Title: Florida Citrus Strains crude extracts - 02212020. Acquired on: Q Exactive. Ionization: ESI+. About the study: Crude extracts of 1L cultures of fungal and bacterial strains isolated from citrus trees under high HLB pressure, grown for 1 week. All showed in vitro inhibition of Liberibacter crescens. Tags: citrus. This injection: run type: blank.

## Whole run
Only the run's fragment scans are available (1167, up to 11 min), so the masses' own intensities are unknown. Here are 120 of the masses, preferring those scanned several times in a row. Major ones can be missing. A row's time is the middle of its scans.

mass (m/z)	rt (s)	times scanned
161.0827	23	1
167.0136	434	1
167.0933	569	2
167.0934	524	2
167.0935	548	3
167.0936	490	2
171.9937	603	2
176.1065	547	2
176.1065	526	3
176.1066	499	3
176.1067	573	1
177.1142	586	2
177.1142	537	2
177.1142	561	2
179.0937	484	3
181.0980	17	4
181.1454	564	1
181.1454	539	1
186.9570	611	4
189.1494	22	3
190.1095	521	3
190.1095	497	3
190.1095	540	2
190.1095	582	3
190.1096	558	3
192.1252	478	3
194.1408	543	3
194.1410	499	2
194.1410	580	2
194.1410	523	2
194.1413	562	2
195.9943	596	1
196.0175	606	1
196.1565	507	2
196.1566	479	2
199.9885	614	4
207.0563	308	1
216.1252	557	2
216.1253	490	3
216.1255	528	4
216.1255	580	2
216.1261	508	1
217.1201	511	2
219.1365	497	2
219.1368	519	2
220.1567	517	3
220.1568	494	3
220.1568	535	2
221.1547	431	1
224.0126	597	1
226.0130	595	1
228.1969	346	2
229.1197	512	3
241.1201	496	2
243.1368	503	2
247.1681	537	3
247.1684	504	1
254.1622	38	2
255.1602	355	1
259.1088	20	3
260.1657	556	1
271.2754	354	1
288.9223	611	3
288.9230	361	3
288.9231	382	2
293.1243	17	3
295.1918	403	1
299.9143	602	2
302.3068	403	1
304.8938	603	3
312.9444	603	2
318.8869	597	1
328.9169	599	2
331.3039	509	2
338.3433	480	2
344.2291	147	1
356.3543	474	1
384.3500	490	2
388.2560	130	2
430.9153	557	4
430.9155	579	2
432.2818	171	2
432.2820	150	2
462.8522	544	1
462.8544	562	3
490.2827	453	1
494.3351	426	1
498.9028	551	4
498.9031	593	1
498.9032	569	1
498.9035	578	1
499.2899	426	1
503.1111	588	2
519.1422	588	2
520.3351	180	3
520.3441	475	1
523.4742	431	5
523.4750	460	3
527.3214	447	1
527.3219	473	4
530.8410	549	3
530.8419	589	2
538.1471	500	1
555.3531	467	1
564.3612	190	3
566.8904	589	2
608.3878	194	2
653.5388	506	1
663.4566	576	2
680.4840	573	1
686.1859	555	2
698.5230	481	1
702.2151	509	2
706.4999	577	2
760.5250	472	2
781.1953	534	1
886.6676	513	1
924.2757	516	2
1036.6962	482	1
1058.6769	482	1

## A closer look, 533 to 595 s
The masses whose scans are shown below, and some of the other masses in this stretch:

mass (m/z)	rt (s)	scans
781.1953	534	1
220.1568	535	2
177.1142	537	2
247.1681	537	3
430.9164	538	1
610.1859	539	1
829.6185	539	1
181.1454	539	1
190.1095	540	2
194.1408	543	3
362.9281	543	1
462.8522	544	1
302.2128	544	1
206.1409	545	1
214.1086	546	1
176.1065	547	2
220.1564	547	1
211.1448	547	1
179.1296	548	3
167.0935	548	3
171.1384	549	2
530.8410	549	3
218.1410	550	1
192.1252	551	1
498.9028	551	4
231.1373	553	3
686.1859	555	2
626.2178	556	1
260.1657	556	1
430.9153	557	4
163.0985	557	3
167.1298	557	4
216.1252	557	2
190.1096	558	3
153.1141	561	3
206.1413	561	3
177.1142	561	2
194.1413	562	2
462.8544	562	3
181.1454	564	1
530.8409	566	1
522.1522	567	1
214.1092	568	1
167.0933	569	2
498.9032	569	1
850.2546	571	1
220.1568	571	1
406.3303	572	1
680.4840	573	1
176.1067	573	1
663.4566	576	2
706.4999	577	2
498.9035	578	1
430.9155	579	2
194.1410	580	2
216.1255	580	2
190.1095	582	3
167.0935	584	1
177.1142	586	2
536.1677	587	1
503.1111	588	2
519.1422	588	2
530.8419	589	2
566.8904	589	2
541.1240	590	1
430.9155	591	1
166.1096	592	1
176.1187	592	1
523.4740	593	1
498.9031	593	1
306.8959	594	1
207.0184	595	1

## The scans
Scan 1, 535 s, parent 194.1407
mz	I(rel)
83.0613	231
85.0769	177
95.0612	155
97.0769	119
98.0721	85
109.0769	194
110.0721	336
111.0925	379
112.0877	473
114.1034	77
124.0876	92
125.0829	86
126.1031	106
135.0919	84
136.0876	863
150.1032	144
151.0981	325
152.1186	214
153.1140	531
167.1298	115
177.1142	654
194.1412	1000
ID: The ion is C9H16N5+. Confidence 1.00.
Peak formulas, by exact mass:
83.0613 = C4H7N2+ (C5H9N3 lost)
85.0769 = C4H9N2+ (C5H7N3 lost)
95.0612 = C5H7N2+ (C4H9N3 lost)
97.0769 = C5H9N2+ (C4H7N3 lost)
98.0721 = C4H8N3+ (C5H8N2 lost)
109.0769 = C6H9N2+ (C3H7N3 lost)
110.0721 = C5H8N3+ (C4H8N2 lost)
111.0925 = C6H11N2+ (C3H5N3 lost)
112.0877 = C5H10N3+ (C4H6N2 lost)
114.1034 = C5H12N3+ (C4H4N2 lost)
124.0876 = C6H10N3+ (C3H6N2 lost)
125.0829 = C5H9N4+ (C4H7N lost)
126.1031 = C6H12N3+ (C3H4N2 lost)
135.0919 = C8H11N2+ (CH5N3 lost)
136.0876 = C7H10N3+ (C2H6N2 lost)
150.1032 = C8H12N3+ (CH4N2 lost)
151.0981 = C7H11N4+ (C2H5N lost)
152.1186 = C8H14N3+ (CH2N2 lost)
153.1140 = C7H13N4+ (C2H3N lost)
167.1298 = C8H15N4+ (HCN lost)
194.1412 = C9H16N5+ precursor

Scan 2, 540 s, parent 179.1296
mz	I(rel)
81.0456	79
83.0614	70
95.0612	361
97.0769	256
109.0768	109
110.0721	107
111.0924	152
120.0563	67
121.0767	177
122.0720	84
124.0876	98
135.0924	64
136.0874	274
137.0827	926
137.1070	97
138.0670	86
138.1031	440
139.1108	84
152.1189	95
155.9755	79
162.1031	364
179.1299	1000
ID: The ion is C9H15N4+. Confidence 0.99.
Peak formulas, by exact mass:
81.0456 = C4H5N2+ (C5H10N2 lost)
83.0614 = C4H7N2+ (C5H8N2 lost)
95.0612 = C5H7N2+ (C4H8N2 lost)
97.0769 = C5H9N2+ (C4H6N2 lost)
109.0768 = C6H9N2+ (C3H6N2 lost)
110.0721 = C5H8N3+ (C4H7N lost)
111.0924 = C6H11N2+ (C3H4N2 lost)
120.0563 = C6H6N3+ (C3H9N lost)
121.0767 = C7H9N2+ (C2H6N2 lost)
122.0720 = C6H8N3+ (C3H7N lost)
124.0876 = C6H10N3+ (C3H5N lost)
135.0924 = C8H11N2+ (CH4N2 lost)
136.0874 = C7H10N3+ (C2H5N lost)
137.0827 = C6H9N4+ (C3H6 lost)
138.1031 = C7H12N3+ (C2H3N lost)
152.1189 = C8H14N3+ (HCN lost)
162.1031 = C9H12N3+ (NH3 lost)
179.1299 = C9H15N4+ precursor

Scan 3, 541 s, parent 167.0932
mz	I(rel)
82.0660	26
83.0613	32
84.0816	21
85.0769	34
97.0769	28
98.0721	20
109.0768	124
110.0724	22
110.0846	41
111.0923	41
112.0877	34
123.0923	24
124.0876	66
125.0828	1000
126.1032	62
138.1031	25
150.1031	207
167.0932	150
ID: Ion C7H11N4O+, likely [M+H]+ of C7H10N4O; structure open. Confidence 0.90. Class: Organonitrogen compounds.
Possible structures for C7H10N4O [M+H]+ (probability):
9% CC(=O)Nc1nc(C)nc(C)n1 (in silico)
5% CC(=O)Nc1nnc(C)c(C)n1 (in silico)
4% N-(4-amino-2-methylpyrimidin-5-yl)acetamide, CC(=O)Nc1cnc(C)nc1N
82% other
Peak formulas, by exact mass:
109.0768 = C6H9N2+ (CH2N2O lost)
111.0923 = C6H11N2+ (CN2O lost)
124.0876 = C6H10N3+ (HNCO lost)
125.0828 = C5H9N4+ (C2H2O lost)
167.0932 = C7H11N4O+ precursor

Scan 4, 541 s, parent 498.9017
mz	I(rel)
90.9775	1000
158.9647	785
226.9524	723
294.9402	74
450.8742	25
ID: Reads as salt cluster ion. Confidence 0.96.

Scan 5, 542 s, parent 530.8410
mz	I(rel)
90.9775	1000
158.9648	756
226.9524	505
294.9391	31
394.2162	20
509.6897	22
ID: Likely salt cluster ion: C5H9O12Cl2Na7K+. Confidence 0.85.

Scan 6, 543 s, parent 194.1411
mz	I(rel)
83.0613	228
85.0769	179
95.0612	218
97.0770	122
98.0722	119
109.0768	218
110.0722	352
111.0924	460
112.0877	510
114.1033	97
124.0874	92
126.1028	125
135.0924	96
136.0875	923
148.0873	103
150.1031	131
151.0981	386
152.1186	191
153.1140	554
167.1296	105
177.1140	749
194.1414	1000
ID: The ion is C9H16N5+. Confidence 1.00.
Peak formulas, by exact mass:
83.0613 = C4H7N2+ (C5H9N3 lost)
85.0769 = C4H9N2+ (C5H7N3 lost)
95.0612 = C5H7N2+ (C4H9N3 lost)
97.0770 = C5H9N2+ (C4H7N3 lost)
98.0722 = C4H8N3+ (C5H8N2 lost)
109.0768 = C6H9N2+ (C3H7N3 lost)
110.0722 = C5H8N3+ (C4H8N2 lost)
111.0924 = C6H11N2+ (C3H5N3 lost)
112.0877 = C5H10N3+ (C4H6N2 lost)
114.1033 = C5H12N3+ (C4H4N2 lost)
124.0874 = C6H10N3+ (C3H6N2 lost)
126.1028 = C6H12N3+ (C3H4N2 lost)
135.0924 = C8H11N2+ (CH5N3 lost)
136.0875 = C7H10N3+ (C2H6N2 lost)
148.0873 = C8H10N3+ (CH6N2 lost)
150.1031 = C8H12N3+ (CH4N2 lost)
151.0981 = C7H11N4+ (C2H5N lost)
152.1186 = C8H14N3+ (CH2N2 lost)
153.1140 = C7H13N4+ (C2H3N lost)
167.1296 = C8H15N4+ (HCN lost)
194.1414 = C9H16N5+ precursor

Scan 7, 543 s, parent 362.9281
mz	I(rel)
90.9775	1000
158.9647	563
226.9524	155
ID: Reads as salt cluster ion. Confidence 0.94.

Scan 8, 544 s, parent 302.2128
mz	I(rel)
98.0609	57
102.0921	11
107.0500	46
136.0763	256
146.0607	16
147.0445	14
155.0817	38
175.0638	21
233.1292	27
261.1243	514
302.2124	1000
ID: Small ions: 136.0763 C8H10NO+, 107.0500 C7H7O+, 98.0609 C5H8NO+. Commonly read as 136.0763 (tyrosine immonium), though other structures fit. No confident formula. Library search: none.

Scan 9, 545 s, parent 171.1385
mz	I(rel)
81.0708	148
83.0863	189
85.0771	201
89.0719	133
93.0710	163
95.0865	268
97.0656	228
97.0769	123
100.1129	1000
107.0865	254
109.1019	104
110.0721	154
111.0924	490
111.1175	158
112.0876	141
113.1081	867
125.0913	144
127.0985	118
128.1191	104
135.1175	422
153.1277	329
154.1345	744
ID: Ion C10H19O2+, likely [M+H]+ of C10H18O2; structure open.

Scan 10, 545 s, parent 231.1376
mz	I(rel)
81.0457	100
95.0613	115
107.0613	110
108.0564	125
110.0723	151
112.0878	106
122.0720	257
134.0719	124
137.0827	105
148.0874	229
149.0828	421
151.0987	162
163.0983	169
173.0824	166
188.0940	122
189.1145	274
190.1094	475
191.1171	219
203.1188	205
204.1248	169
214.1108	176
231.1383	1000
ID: Neutral losses: NH3 to 214.1108. Small ions: 151.0987 C7H11N4+, 149.0828 C7H9N4+, 148.0874 C8H10N3+, 137.0827 C6H9N4+, 134.0719 C7H8N3+, 122.0720 C6H8N3+, 112.0878 C5H10N3+, 110.0723 C5H8N3+, 108.0564 C5H6N3+, 95.0613 C5H7N2+, 81.0457 C4H5N2+. Commonly read as 110.0723 (histidine immonium), though other structures fit. No confident formula. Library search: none.

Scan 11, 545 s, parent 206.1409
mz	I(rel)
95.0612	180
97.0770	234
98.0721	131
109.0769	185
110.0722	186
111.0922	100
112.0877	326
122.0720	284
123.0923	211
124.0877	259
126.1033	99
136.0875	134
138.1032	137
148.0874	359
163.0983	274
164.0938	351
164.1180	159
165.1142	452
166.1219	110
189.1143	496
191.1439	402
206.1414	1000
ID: The ion is C10H16N5+. Confidence 0.97.
Peak formulas, by exact mass:
95.0612 = C5H7N2+ (C5H9N3 lost)
97.0770 = C5H9N2+ (C5H7N3 lost)
98.0721 = C4H8N3+ (C6H8N2 lost)
109.0769 = C6H9N2+ (C4H7N3 lost)
110.0722 = C5H8N3+ (C5H8N2 lost)
111.0922 = C6H11N2+ (C4H5N3 lost)
112.0877 = C5H10N3+ (C5H6N2 lost)
122.0720 = C6H8N3+ (C4H8N2 lost)
123.0923 = C7H11N2+ (C3H5N3 lost)
124.0877 = C6H10N3+ (C4H6N2 lost)
126.1033 = C6H12N3+ (C4H4N2 lost)
136.0875 = C7H10N3+ (C3H6N2 lost)
138.1032 = C7H12N3+ (C3H4N2 lost)
148.0874 = C8H10N3+ (C2H6N2 lost)
163.0983 = C8H11N4+ (C2H5N lost)
164.0938 = C7H10N5+ (C3H6 lost)
165.1142 = C8H13N4+ (C2H3N lost)
166.1219 = C8H14N4+•
189.1143 = C10H13N4+ (NH3 lost)
206.1414 = C10H16N5+ precursor

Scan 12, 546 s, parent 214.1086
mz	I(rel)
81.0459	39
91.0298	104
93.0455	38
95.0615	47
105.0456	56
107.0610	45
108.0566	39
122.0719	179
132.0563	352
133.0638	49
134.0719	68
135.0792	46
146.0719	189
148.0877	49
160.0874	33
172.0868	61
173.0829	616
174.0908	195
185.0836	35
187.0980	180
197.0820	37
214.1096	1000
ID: The ion is C11H12N5+. Confidence 1.00.
Peak formulas, by exact mass:
81.0459 = C4H5N2+ (C7H7N3 lost)
91.0298 = C5H3N2+ (C6H9N3 lost)
93.0455 = C5H5N2+ (C6H7N3 lost)
95.0615 = C5H7N2+ (C6H5N3 lost)
105.0456 = C6H5N2+ (C5H7N3 lost)
107.0610 = C6H7N2+ (C5H5N3 lost)
108.0566 = C5H6N3+ (C6H6N2 lost)
122.0719 = C6H8N3+ (C5H4N2 lost)
132.0563 = C7H6N3+ (C4H6N2 lost)
134.0719 = C7H8N3+ (C4H4N2 lost)
146.0719 = C8H8N3+ (C3H4N2 lost)
148.0877 = C8H10N3+ (C3H2N2 lost)
160.0874 = C9H10N3+ (C2H2N2 lost)
173.0829 = C9H9N4+ (C2H3N lost)
174.0908 = C9H10N4+•
185.0836 = C10H9N4+ (CH3N lost)
187.0980 = C10H11N4+ (HCN lost)
214.1096 = C11H12N5+ precursor

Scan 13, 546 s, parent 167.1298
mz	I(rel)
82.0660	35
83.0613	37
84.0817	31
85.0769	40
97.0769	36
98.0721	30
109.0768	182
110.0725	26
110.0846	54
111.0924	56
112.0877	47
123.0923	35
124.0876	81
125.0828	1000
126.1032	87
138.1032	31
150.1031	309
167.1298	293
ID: Ion C8H15N4+, likely [M+H]+ of C8H14N4; structure open. Confidence 0.89.
Peak formulas, by exact mass:
109.0768 = C6H9N2+ (C2H6N2 lost)
111.0924 = C6H11N2+ (C2H4N2 lost)
112.0877 = C5H10N3+ (C3H5N lost)
124.0876 = C6H10N3+ (C2H5N lost)
125.0828 = C5H9N4+ (C3H6 lost)
126.1032 = C6H12N3+ (C2H3N lost)
150.1031 = C8H12N3+ (NH3 lost)
167.1298 = C8H15N4+ precursor

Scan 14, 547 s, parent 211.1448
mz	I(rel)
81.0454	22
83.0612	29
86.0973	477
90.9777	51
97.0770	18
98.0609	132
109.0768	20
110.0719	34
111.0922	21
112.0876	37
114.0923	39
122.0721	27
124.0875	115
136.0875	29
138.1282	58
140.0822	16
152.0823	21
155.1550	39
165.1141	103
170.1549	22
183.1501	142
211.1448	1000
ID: The ion is C11H19N2O2+. Confidence 0.99. Class: Carboxylic acids and derivatives.
Peak formulas, by exact mass:
81.0454 = C4H5N2+ (C7H14O2 lost)
83.0612 = C4H7N2+ (C7H12O2 lost)
86.0973 = C5H12N+ (C6H7NO2 lost)
98.0609 = C5H8NO+ (C6H11NO lost)
109.0768 = C6H9N2+ (C5H10O2 lost)
111.0922 = C6H11N2+ (C5H8O2 lost)
114.0923 = C6H12NO+ (C5H7NO lost)
138.1282 = C9H16N+ (C2H3NO2 lost)
155.1550 = C9H19N2+ (C2O2 lost)
183.1501 = C10H19N2O+ (CO lost)
211.1448 = C11H19N2O2+ precursor

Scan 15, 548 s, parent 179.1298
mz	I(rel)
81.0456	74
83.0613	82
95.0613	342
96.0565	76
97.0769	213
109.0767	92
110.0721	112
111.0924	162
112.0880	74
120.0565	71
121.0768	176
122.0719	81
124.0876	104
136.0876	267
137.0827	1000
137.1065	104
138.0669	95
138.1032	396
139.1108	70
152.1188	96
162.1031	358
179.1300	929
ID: The ion is C9H15N4+. Confidence 0.99.
Peak formulas, by exact mass:
81.0456 = C4H5N2+ (C5H10N2 lost)
83.0613 = C4H7N2+ (C5H8N2 lost)
95.0613 = C5H7N2+ (C4H8N2 lost)
96.0565 = C4H6N3+ (C5H9N lost)
97.0769 = C5H9N2+ (C4H6N2 lost)
109.0767 = C6H9N2+ (C3H6N2 lost)
110.0721 = C5H8N3+ (C4H7N lost)
111.0924 = C6H11N2+ (C3H4N2 lost)
112.0880 = C5H10N3+ (C4H5N lost)
120.0565 = C6H6N3+ (C3H9N lost)
121.0768 = C7H9N2+ (C2H6N2 lost)
122.0719 = C6H8N3+ (C3H7N lost)
124.0876 = C6H10N3+ (C3H5N lost)
136.0876 = C7H10N3+ (C2H5N lost)
137.0827 = C6H9N4+ (C3H6 lost)
138.1032 = C7H12N3+ (C2H3N lost)
152.1188 = C8H14N3+ (HCN lost)
162.1031 = C9H12N3+ (NH3 lost)
179.1300 = C9H15N4+ precursor

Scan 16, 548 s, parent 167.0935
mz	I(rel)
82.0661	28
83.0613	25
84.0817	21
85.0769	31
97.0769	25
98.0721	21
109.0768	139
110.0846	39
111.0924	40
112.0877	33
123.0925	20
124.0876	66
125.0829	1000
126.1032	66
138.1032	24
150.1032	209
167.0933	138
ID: Ion C7H11N4O+, likely [M+H]+ of C7H10N4O; structure open. Confidence 0.93. Class: Organonitrogen compounds.
Possible structures for C7H10N4O [M+H]+ (probability):
6% CC(=O)Nc1nc(C)nc(C)n1 (in silico)
5% CC(=O)Nc1nnc(C)c(C)n1 (in silico)
4% N-[6-(methylamino)pyrimidin-4-yl]acetamide, CNc1cc(NC(C)=O)ncn1
85% other
Peak formulas, by exact mass:
109.0768 = C6H9N2+ (CH2N2O lost)
124.0876 = C6H10N3+ (HNCO lost)
125.0829 = C5H9N4+ (C2H2O lost)
167.0933 = C7H11N4O+ precursor

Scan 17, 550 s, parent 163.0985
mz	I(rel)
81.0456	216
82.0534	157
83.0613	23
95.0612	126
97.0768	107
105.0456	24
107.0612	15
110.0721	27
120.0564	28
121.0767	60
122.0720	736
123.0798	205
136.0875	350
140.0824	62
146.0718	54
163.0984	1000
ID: The ion is C8H11N4+. Confidence 1.00.
Peak formulas, by exact mass:
81.0456 = C4H5N2+ (C4H6N2 lost)
95.0612 = C5H7N2+ (C3H4N2 lost)
97.0768 = C5H9N2+ (C3H2N2 lost)
121.0767 = C7H9N2+ (CH2N2 lost)
122.0720 = C6H8N3+ (C2H3N lost)
123.0798 = C6H9N3+•
136.0875 = C7H10N3+ (HCN lost)
146.0718 = C8H8N3+ (NH3 lost)
163.0984 = C8H11N4+ precursor

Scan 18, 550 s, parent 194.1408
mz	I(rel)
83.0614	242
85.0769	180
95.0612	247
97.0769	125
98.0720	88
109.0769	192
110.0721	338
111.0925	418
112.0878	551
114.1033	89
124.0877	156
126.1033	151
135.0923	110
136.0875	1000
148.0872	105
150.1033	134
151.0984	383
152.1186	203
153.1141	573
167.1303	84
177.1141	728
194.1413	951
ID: The ion is C9H16N5+. Confidence 1.00.
Peak formulas, by exact mass:
83.0614 = C4H7N2+ (C5H9N3 lost)
85.0769 = C4H9N2+ (C5H7N3 lost)
95.0612 = C5H7N2+ (C4H9N3 lost)
97.0769 = C5H9N2+ (C4H7N3 lost)
98.0720 = C4H8N3+ (C5H8N2 lost)
109.0769 = C6H9N2+ (C3H7N3 lost)
110.0721 = C5H8N3+ (C4H8N2 lost)
111.0925 = C6H11N2+ (C3H5N3 lost)
112.0878 = C5H10N3+ (C4H6N2 lost)
114.1033 = C5H12N3+ (C4H4N2 lost)
124.0877 = C6H10N3+ (C3H6N2 lost)
126.1033 = C6H12N3+ (C3H4N2 lost)
135.0923 = C8H11N2+ (CH5N3 lost)
136.0875 = C7H10N3+ (C2H6N2 lost)
148.0872 = C8H10N3+ (CH6N2 lost)
150.1033 = C8H12N3+ (CH4N2 lost)
151.0984 = C7H11N4+ (C2H5N lost)
152.1186 = C8H14N3+ (CH2N2 lost)
153.1141 = C7H13N4+ (C2H3N lost)
167.1303 = C8H15N4+ (HCN lost)
194.1413 = C9H16N5+ precursor

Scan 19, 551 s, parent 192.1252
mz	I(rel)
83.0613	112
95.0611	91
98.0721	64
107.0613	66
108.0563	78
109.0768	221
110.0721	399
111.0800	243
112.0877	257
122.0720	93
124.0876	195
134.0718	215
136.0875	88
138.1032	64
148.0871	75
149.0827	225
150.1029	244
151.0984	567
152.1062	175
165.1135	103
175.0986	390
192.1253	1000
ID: The ion is C9H14N5+. Confidence 0.96.
Peak formulas, by exact mass:
83.0613 = C4H7N2+ (C5H7N3 lost)
95.0611 = C5H7N2+ (C4H7N3 lost)
98.0721 = C4H8N3+ (C5H6N2 lost)
107.0613 = C6H7N2+ (C3H7N3 lost)
108.0563 = C5H6N3+ (C4H8N2 lost)
109.0768 = C6H9N2+ (C3H5N3 lost)
110.0721 = C5H8N3+ (C4H6N2 lost)
112.0877 = C5H10N3+ (C4H4N2 lost)
122.0720 = C6H8N3+ (C3H6N2 lost)
124.0876 = C6H10N3+ (C3H4N2 lost)
134.0718 = C7H8N3+ (C2H6N2 lost)
136.0875 = C7H10N3+ (C2H4N2 lost)
138.1032 = C7H12N3+ (C2H2N2 lost)
148.0871 = C8H10N3+ (CH4N2 lost)
149.0827 = C7H9N4+ (C2H5N lost)
150.1029 = C8H12N3+ (CH2N2 lost)
151.0984 = C7H11N4+ (C2H3N lost)
152.1062 = C7H12N4+•
165.1135 = C8H13N4+ (HCN lost)
175.0986 = C9H11N4+ (NH3 lost)
192.1253 = C9H14N5+ precursor

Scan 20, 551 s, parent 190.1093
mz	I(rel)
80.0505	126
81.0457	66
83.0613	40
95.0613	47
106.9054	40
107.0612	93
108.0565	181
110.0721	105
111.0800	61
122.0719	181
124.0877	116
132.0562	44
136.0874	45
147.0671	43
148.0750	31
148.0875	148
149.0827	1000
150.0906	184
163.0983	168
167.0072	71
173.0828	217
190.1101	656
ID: The ion is C9H12N5+. Confidence 0.99.
Peak formulas, by exact mass:
80.0505 = C5H6N+ (C4H6N4 lost)
81.0457 = C4H5N2+ (C5H7N3 lost)
95.0613 = C5H7N2+ (C4H5N3 lost)
107.0612 = C6H7N2+ (C3H5N3 lost)
108.0565 = C5H6N3+ (C4H6N2 lost)
110.0721 = C5H8N3+ (C4H4N2 lost)
122.0719 = C6H8N3+ (C3H4N2 lost)
124.0877 = C6H10N3+ (C3H2N2 lost)
132.0562 = C7H6N3+ (C2H6N2 lost)
136.0874 = C7H10N3+ (C2H2N2 lost)
147.0671 = C7H7N4+ (C2H5N lost)
148.0875 = C8H10N3+ (CH2N2 lost)
149.0827 = C7H9N4+ (C2H3N lost)
150.0906 = C7H10N4+•
163.0983 = C8H11N4+ (HCN lost)
173.0828 = C9H9N4+ (NH3 lost)
190.1101 = C9H12N5+ precursor

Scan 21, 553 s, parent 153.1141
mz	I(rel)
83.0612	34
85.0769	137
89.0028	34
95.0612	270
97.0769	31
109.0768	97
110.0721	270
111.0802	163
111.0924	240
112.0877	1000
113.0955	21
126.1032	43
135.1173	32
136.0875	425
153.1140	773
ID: The ion is C7H13N4+. Confidence 1.00.
Peak formulas, by exact mass:
85.0769 = C4H9N2+ (C3H4N2 lost)
95.0612 = C5H7N2+ (C2H6N2 lost)
109.0768 = C6H9N2+ (CH4N2 lost)
110.0721 = C5H8N3+ (C2H5N lost)
111.0924 = C6H11N2+ (CH2N2 lost)
112.0877 = C5H10N3+ (C2H3N lost)
126.1032 = C6H12N3+ (HCN lost)
136.0875 = C7H10N3+ (NH3 lost)
153.1140 = C7H13N4+ precursor

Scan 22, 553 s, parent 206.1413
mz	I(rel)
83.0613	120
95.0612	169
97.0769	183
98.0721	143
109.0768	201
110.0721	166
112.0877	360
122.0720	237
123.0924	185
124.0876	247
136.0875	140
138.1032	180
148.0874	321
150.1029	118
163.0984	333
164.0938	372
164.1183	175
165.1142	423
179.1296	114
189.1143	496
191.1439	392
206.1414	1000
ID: The ion is C10H16N5+. Confidence 0.97.
Peak formulas, by exact mass:
83.0613 = C4H7N2+ (C6H9N3 lost)
95.0612 = C5H7N2+ (C5H9N3 lost)
97.0769 = C5H9N2+ (C5H7N3 lost)
98.0721 = C4H8N3+ (C6H8N2 lost)
109.0768 = C6H9N2+ (C4H7N3 lost)
110.0721 = C5H8N3+ (C5H8N2 lost)
112.0877 = C5H10N3+ (C5H6N2 lost)
122.0720 = C6H8N3+ (C4H8N2 lost)
123.0924 = C7H11N2+ (C3H5N3 lost)
124.0876 = C6H10N3+ (C4H6N2 lost)
136.0875 = C7H10N3+ (C3H6N2 lost)
138.1032 = C7H12N3+ (C3H4N2 lost)
148.0874 = C8H10N3+ (C2H6N2 lost)
150.1029 = C8H12N3+ (C2H4N2 lost)
163.0984 = C8H11N4+ (C2H5N lost)
164.0938 = C7H10N5+ (C3H6 lost)
164.1183 = C9H14N3+ (CH2N2 lost)
165.1142 = C8H13N4+ (C2H3N lost)
179.1296 = C9H15N4+ (HCN lost)
189.1143 = C10H13N4+ (NH3 lost)
206.1414 = C10H16N5+ precursor

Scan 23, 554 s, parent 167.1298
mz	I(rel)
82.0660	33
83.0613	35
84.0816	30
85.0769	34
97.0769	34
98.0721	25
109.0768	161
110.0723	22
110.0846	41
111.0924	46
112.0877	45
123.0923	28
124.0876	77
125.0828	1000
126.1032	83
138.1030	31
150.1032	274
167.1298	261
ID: Ion C8H15N4+, likely [M+H]+ of C8H14N4; structure open. Confidence 0.89.
Peak formulas, by exact mass:
109.0768 = C6H9N2+ (C2H6N2 lost)
111.0924 = C6H11N2+ (C2H4N2 lost)
112.0877 = C5H10N3+ (C3H5N lost)
124.0876 = C6H10N3+ (C2H5N lost)
125.0828 = C5H9N4+ (C3H6 lost)
126.1032 = C6H12N3+ (C2H3N lost)
150.1032 = C8H12N3+ (NH3 lost)
167.1298 = C8H15N4+ precursor

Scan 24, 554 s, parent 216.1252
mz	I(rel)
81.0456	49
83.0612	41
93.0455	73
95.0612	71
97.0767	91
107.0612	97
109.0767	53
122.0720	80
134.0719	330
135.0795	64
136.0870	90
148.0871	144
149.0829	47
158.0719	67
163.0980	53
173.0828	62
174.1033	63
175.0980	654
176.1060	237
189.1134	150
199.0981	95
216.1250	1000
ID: The ion is C11H14N5+. Confidence 1.00.
Peak formulas, by exact mass:
81.0456 = C4H5N2+ (C7H9N3 lost)
83.0612 = C4H7N2+ (C7H7N3 lost)
93.0455 = C5H5N2+ (C6H9N3 lost)
95.0612 = C5H7N2+ (C6H7N3 lost)
97.0767 = C5H9N2+ (C6H5N3 lost)
107.0612 = C6H7N2+ (C5H7N3 lost)
109.0767 = C6H9N2+ (C5H5N3 lost)
122.0720 = C6H8N3+ (C5H6N2 lost)
134.0719 = C7H8N3+ (C4H6N2 lost)
136.0870 = C7H10N3+ (C4H4N2 lost)
148.0871 = C8H10N3+ (C3H4N2 lost)
149.0829 = C7H9N4+ (C4H5N lost)
158.0719 = C9H8N3+ (C2H6N2 lost)
163.0980 = C8H11N4+ (C3H3N lost)
173.0828 = C9H9N4+ (C2H5N lost)
174.1033 = C10H12N3+ (CH2N2 lost)
175.0980 = C9H11N4+ (C2H3N lost)
176.1060 = C9H12N4+•
199.0981 = C11H11N4+ (NH3 lost)
216.1250 = C11H14N5+ precursor

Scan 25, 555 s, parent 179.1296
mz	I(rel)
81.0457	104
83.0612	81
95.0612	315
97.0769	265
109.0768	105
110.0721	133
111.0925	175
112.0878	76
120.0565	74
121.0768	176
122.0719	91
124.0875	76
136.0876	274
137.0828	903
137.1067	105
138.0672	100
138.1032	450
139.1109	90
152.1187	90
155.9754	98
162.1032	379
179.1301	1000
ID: The ion is C9H15N4+. Confidence 0.99.
Peak formulas, by exact mass:
81.0457 = C4H5N2+ (C5H10N2 lost)
83.0612 = C4H7N2+ (C5H8N2 lost)
95.0612 = C5H7N2+ (C4H8N2 lost)
97.0769 = C5H9N2+ (C4H6N2 lost)
109.0768 = C6H9N2+ (C3H6N2 lost)
110.0721 = C5H8N3+ (C4H7N lost)
111.0925 = C6H11N2+ (C3H4N2 lost)
112.0878 = C5H10N3+ (C4H5N lost)
120.0565 = C6H6N3+ (C3H9N lost)
121.0768 = C7H9N2+ (C2H6N2 lost)
122.0719 = C6H8N3+ (C3H7N lost)
124.0875 = C6H10N3+ (C3H5N lost)
136.0876 = C7H10N3+ (C2H5N lost)
137.0828 = C6H9N4+ (C3H6 lost)
138.1032 = C7H12N3+ (C2H3N lost)
152.1187 = C8H14N3+ (HCN lost)
162.1032 = C9H12N3+ (NH3 lost)
179.1301 = C9H15N4+ precursor

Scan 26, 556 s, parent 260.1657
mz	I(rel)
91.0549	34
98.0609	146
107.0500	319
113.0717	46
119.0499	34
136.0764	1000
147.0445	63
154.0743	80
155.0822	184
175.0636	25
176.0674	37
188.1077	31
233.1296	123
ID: Ion C16H22NO2+, likely [M+H]+ of C16H21NO2; structure open. Confidence 0.91.
Peak formulas, by exact mass:
98.0609 = C5H8NO+ (C11H14O lost)
107.0500 = C7H7O+ (C9H15NO lost)
136.0764 = C8H10NO+ (C8H12O lost)
147.0445 = C9H7O2+ (C7H15N lost)

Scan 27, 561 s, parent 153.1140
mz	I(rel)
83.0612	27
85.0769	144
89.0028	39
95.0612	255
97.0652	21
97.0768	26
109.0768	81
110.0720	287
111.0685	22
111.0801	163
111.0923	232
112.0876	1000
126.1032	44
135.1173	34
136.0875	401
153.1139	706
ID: The ion is C7H13N4+. Confidence 1.00.
Peak formulas, by exact mass:
85.0769 = C4H9N2+ (C3H4N2 lost)
95.0612 = C5H7N2+ (C2H6N2 lost)
109.0768 = C6H9N2+ (CH4N2 lost)
110.0720 = C5H8N3+ (C2H5N lost)
111.0923 = C6H11N2+ (CH2N2 lost)
112.0876 = C5H10N3+ (C2H3N lost)
126.1032 = C6H12N3+ (HCN lost)
136.0875 = C7H10N3+ (NH3 lost)
153.1139 = C7H13N4+ precursor

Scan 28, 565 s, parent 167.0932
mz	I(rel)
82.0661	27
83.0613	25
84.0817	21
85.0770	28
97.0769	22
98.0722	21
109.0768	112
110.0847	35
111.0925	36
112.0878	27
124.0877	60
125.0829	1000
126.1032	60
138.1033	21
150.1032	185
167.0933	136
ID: Ion C7H11N4O+, likely [M+H]+ of C7H10N4O; structure open. Confidence 0.91. Class: Organonitrogen compounds.
Possible structures for C7H10N4O [M+H]+ (probability):
9% CC(=O)Nc1nc(C)nc(C)n1 (in silico)
5% CC(=O)Nc1nnc(C)c(C)n1 (in silico)
4% N-(4-amino-2-methylpyrimidin-5-yl)acetamide, CC(=O)Nc1cnc(C)nc1N
82% other
Peak formulas, by exact mass:
109.0768 = C6H9N2+ (CH2N2O lost)
124.0877 = C6H10N3+ (HNCO lost)
125.0829 = C5H9N4+ (C2H2O lost)
167.0933 = C7H11N4O+ precursor

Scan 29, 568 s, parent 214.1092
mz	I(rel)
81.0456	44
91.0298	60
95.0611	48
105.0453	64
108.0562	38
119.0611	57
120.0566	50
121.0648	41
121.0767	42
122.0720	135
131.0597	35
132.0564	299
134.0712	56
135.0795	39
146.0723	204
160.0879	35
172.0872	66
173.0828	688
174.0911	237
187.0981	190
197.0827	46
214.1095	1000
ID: The ion is C11H12N5+. Confidence 1.00.
Peak formulas, by exact mass:
81.0456 = C4H5N2+ (C7H7N3 lost)
91.0298 = C5H3N2+ (C6H9N3 lost)
95.0611 = C5H7N2+ (C6H5N3 lost)
105.0453 = C6H5N2+ (C5H7N3 lost)
108.0562 = C5H6N3+ (C6H6N2 lost)
119.0611 = C7H7N2+ (C4H5N3 lost)
120.0566 = C6H6N3+ (C5H6N2 lost)
121.0767 = C7H9N2+ (C4H3N3 lost)
122.0720 = C6H8N3+ (C5H4N2 lost)
132.0564 = C7H6N3+ (C4H6N2 lost)
134.0712 = C7H8N3+ (C4H4N2 lost)
146.0723 = C8H8N3+ (C3H4N2 lost)
160.0879 = C9H10N3+ (C2H2N2 lost)
172.0872 = C10H10N3+ (CH2N2 lost)
173.0828 = C9H9N4+ (C2H3N lost)
174.0911 = C9H10N4+•
187.0981 = C10H11N4+ (HCN lost)
197.0827 = C11H9N4+ (NH3 lost)
214.1095 = C11H12N5+ precursor

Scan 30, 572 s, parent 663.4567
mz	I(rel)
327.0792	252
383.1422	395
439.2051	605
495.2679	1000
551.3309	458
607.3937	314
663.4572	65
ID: [M+H]+ of Tris(2,4-di-tert-butylphenyl)phosphate (C42H63O4P); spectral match. CC(C)(C)c1ccc(OP(=O)(Oc2ccc(C(C)(C)C)cc2C(C)(C)C)Oc2ccc(C(C)(C)C)cc2C(C)(C)C)c(C(C)(C)C)c1. Compound class: Organic acids and derivatives > Organic phosphoric acids and derivatives.
Peak formulas, by exact mass:
383.1422 = C22H24O4P+
439.2051 = C26H32O4P+
495.2679 = C30H40O4P+ (C12H24 lost)
551.3309 = C34H48O4P+ (C8H16 lost)
607.3937 = C38H56O4P+ (C4H8 lost)
663.4572 = C42H64O4P+ precursor

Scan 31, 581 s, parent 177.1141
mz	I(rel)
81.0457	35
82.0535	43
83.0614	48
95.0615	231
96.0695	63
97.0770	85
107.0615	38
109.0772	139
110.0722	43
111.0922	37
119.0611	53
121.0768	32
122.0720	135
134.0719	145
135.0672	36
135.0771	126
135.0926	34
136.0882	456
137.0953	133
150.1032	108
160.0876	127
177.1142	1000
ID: The ion is C9H13N4+. Confidence 1.00.
Peak formulas, by exact mass:
81.0457 = C4H5N2+ (C5H8N2 lost)
83.0614 = C4H7N2+ (C5H6N2 lost)
95.0615 = C5H7N2+ (C4H6N2 lost)
97.0770 = C5H9N2+ (C4H4N2 lost)
107.0615 = C6H7N2+ (C3H6N2 lost)
109.0772 = C6H9N2+ (C3H4N2 lost)
110.0722 = C5H8N3+ (C4H5N lost)
111.0922 = C6H11N2+ (C3H2N2 lost)
119.0611 = C7H7N2+ (C2H6N2 lost)
121.0768 = C7H9N2+ (C2H4N2 lost)
122.0720 = C6H8N3+ (C3H5N lost)
134.0719 = C7H8N3+ (C2H5N lost)
135.0672 = C6H7N4+ (C3H6 lost)
135.0926 = C8H11N2+ (CH2N2 lost)
136.0882 = C7H10N3+ (C2H3N lost)
137.0953 = C7H11N3+•
150.1032 = C8H12N3+ (HCN lost)
160.0876 = C9H10N3+ (NH3 lost)
177.1142 = C9H13N4+ precursor

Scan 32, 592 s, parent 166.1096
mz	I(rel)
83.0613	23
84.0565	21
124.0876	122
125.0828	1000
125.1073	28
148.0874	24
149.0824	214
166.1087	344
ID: The ion is C7H12N5+. Confidence 1.00.
Peak formulas, by exact mass:
124.0876 = C6H10N3+ (CH2N2 lost)
125.0828 = C5H9N4+ (C2H3N lost)
149.0824 = C7H9N4+ (NH3 lost)
166.1087 = C7H12N5+ precursor

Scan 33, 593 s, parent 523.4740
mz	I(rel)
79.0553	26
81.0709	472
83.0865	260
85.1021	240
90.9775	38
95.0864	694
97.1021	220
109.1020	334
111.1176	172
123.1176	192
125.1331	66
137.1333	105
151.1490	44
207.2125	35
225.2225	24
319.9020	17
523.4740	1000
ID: Tentative composition C33H63O4+. Confidence 0.66.
Peak formulas, by exact mass:
81.0709 = C6H9+
83.0865 = C6H11+
85.1021 = C6H13+
95.0864 = C7H11+
97.1021 = C7H13+
109.1020 = C8H13+
111.1176 = C8H15+
123.1176 = C9H15+
125.1331 = C9H17+
137.1333 = C10H17+
151.1490 = C11H19+
207.2125 = C15H27+
523.4740 = C33H63O4+ precursor

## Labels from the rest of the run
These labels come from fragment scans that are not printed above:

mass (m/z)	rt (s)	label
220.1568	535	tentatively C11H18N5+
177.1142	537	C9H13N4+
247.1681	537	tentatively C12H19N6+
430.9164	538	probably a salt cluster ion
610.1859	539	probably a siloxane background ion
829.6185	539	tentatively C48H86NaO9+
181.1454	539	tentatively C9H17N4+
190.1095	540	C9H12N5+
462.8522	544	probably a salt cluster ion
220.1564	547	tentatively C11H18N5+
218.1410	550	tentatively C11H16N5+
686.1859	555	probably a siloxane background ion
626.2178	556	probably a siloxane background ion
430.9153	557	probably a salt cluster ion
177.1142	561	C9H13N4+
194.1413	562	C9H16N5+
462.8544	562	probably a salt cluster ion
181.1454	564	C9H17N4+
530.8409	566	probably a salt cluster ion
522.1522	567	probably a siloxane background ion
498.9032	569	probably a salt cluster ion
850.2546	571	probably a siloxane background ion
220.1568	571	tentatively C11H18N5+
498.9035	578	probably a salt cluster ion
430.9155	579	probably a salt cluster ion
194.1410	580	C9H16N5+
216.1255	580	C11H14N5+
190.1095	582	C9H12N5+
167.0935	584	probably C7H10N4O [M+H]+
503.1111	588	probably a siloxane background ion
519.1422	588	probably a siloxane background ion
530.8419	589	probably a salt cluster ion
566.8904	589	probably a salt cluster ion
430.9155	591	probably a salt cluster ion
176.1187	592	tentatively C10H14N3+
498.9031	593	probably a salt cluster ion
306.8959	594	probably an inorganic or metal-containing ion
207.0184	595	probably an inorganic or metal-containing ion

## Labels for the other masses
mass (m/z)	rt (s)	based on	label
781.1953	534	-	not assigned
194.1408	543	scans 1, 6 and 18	C9H16N5+
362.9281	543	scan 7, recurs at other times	probably a salt cluster ion (perhaps background, or a peak's tail)
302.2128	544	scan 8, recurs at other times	not assigned (perhaps background, or a peak's tail)
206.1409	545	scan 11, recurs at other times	C10H16N5+ (perhaps background, or a peak's tail)
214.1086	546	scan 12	C11H12N5+
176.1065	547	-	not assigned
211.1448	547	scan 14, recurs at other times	C11H19N2O2+ (perhaps background, or a peak's tail)
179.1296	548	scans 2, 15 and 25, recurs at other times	C9H15N4+ (perhaps background, or a peak's tail)
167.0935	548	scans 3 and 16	probably C7H10N4O [M+H]+
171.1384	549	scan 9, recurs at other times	probably C10H18O2 [M+H]+ (perhaps background, or a peak's tail)
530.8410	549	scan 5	probably a salt cluster ion
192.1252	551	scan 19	C9H14N5+
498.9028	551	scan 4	probably a salt cluster ion
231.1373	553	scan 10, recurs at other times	not assigned (perhaps background, or a peak's tail)
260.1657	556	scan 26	probably C16H21NO2 [M+H]+
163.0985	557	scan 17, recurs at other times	C8H11N4+ (perhaps background, or a peak's tail)
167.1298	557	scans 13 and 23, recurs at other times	probably C8H14N4 [M+H]+ (perhaps background, or a peak's tail)
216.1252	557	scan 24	C11H14N5+
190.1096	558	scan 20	C9H12N5+
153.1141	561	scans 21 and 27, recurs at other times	C7H13N4+ (perhaps background, or a peak's tail)
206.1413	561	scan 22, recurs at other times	C10H16N5+ (perhaps background, or a peak's tail)
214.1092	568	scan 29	C11H12N5+
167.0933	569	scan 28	probably C7H10N4O [M+H]+
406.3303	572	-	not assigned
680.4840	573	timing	probably [M+NH4]+ of the molecule that gives 663.4566 (putatively Tris(2,4-di-tert-butylphenyl)phosphate), usually a lab contaminant
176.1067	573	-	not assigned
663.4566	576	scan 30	putatively Tris(2,4-di-tert-butylphenyl)phosphate, C42H63O4P [M+H]+, usually a lab contaminant
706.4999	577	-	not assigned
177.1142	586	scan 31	C9H13N4+
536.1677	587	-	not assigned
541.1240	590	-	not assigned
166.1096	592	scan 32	C7H12N5+
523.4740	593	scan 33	tentatively C33H63O4+

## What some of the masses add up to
- At 576 s, 2 masses probably come from one molecule, putatively Tris(2,4-di-tert-butylphenyl)phosphate (C42H63O4P), usually a lab contaminant: 663.4566 [M+H]+ and 680.4840 [M+NH4]+.